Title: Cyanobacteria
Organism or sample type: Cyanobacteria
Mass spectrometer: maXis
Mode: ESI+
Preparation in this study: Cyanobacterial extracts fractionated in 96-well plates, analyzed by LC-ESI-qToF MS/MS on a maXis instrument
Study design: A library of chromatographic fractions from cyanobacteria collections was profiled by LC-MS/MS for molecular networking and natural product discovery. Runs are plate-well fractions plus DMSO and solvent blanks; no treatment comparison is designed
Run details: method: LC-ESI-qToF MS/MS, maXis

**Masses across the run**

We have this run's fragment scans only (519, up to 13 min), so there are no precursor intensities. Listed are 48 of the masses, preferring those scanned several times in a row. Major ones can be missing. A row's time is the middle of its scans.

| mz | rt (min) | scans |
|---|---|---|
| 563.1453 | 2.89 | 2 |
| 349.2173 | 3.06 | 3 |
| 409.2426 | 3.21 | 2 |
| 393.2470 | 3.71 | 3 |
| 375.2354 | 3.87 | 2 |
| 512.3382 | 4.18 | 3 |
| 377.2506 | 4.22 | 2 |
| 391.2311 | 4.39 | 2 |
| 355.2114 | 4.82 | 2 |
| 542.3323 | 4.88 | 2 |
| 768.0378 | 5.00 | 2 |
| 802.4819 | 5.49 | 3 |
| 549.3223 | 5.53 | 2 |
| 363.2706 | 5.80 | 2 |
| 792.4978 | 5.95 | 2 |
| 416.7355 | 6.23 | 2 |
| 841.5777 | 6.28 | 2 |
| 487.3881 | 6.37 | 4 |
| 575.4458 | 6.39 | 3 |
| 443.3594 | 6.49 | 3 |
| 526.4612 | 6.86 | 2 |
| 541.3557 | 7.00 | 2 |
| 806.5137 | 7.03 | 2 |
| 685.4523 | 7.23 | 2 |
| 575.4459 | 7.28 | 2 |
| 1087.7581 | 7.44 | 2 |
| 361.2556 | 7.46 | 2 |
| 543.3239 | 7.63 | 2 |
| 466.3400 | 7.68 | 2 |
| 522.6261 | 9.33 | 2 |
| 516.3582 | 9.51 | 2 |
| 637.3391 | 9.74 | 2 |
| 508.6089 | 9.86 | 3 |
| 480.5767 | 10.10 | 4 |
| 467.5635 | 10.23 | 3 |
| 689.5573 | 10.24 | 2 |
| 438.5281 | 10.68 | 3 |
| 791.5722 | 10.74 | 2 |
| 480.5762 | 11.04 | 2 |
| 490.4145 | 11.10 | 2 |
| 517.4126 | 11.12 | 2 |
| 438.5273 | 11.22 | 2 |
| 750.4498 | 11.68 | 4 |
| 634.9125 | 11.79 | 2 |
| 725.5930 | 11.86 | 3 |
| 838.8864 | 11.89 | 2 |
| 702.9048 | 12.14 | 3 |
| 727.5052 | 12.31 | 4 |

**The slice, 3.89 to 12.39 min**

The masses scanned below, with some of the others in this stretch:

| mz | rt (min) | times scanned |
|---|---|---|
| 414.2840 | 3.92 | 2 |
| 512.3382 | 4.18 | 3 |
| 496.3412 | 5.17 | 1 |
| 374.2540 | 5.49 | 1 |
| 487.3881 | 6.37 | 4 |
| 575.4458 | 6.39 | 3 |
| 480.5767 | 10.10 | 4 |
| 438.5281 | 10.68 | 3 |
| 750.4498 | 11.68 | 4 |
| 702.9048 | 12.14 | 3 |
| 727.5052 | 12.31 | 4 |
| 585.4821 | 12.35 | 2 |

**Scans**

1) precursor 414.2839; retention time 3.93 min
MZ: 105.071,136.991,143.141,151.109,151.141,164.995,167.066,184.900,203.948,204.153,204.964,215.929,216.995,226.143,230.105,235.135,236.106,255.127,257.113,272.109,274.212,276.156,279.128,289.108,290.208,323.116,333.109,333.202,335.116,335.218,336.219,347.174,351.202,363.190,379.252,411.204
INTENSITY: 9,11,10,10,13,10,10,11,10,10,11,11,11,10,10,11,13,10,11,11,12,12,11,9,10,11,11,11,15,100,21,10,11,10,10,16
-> Ion formula probably C22H40NO6+.

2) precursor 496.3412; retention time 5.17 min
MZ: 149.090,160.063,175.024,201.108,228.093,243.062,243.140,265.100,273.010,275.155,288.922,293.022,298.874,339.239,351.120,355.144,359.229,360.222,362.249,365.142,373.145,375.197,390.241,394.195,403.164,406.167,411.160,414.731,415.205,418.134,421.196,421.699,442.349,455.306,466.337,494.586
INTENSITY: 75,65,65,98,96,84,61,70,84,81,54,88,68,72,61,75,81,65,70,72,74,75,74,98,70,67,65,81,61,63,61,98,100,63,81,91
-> Ion formula probably C24H51NO7P+. A better scan would help confirm this.

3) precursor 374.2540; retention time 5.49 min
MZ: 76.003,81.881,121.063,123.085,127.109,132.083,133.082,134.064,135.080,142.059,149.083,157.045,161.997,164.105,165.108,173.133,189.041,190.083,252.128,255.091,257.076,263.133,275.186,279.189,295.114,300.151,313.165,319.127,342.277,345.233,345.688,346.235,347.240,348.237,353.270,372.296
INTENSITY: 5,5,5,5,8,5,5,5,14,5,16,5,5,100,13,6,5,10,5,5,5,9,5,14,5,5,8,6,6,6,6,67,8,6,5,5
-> Ion formula probably C23H36NOS+. A better scan would help confirm this. Some main peaks are unassigned, so the spectrum may be mixed.

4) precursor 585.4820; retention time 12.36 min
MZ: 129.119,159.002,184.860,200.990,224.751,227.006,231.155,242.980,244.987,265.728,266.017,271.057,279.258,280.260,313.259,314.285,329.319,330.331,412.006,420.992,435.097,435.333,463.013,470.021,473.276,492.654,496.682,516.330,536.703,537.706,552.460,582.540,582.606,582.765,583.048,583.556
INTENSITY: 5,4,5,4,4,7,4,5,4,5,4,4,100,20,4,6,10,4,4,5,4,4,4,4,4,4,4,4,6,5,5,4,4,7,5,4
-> Ion formula probably C28H65N4O8+. This ion alone may not settle the call.
Peak formulas, by exact mass: 313.259 C16H33N4O2+; 314.285 C22H36N+

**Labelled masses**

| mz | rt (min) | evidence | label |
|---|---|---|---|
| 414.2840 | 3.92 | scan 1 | tentatively C22H40NO6+ |
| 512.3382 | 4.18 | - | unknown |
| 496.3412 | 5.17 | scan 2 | tentatively C24H51NO7P+ |
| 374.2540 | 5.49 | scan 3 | tentatively C23H36NOS+ (the spectrum may be mixed) |
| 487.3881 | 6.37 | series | likely an ethoxylated polymer, one of a series 44.026 Da apart in neutral mass |
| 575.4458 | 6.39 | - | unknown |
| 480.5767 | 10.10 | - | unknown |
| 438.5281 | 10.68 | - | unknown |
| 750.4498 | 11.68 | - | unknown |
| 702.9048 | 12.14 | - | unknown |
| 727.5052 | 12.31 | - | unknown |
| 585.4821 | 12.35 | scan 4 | tentatively C28H65N4O8+ |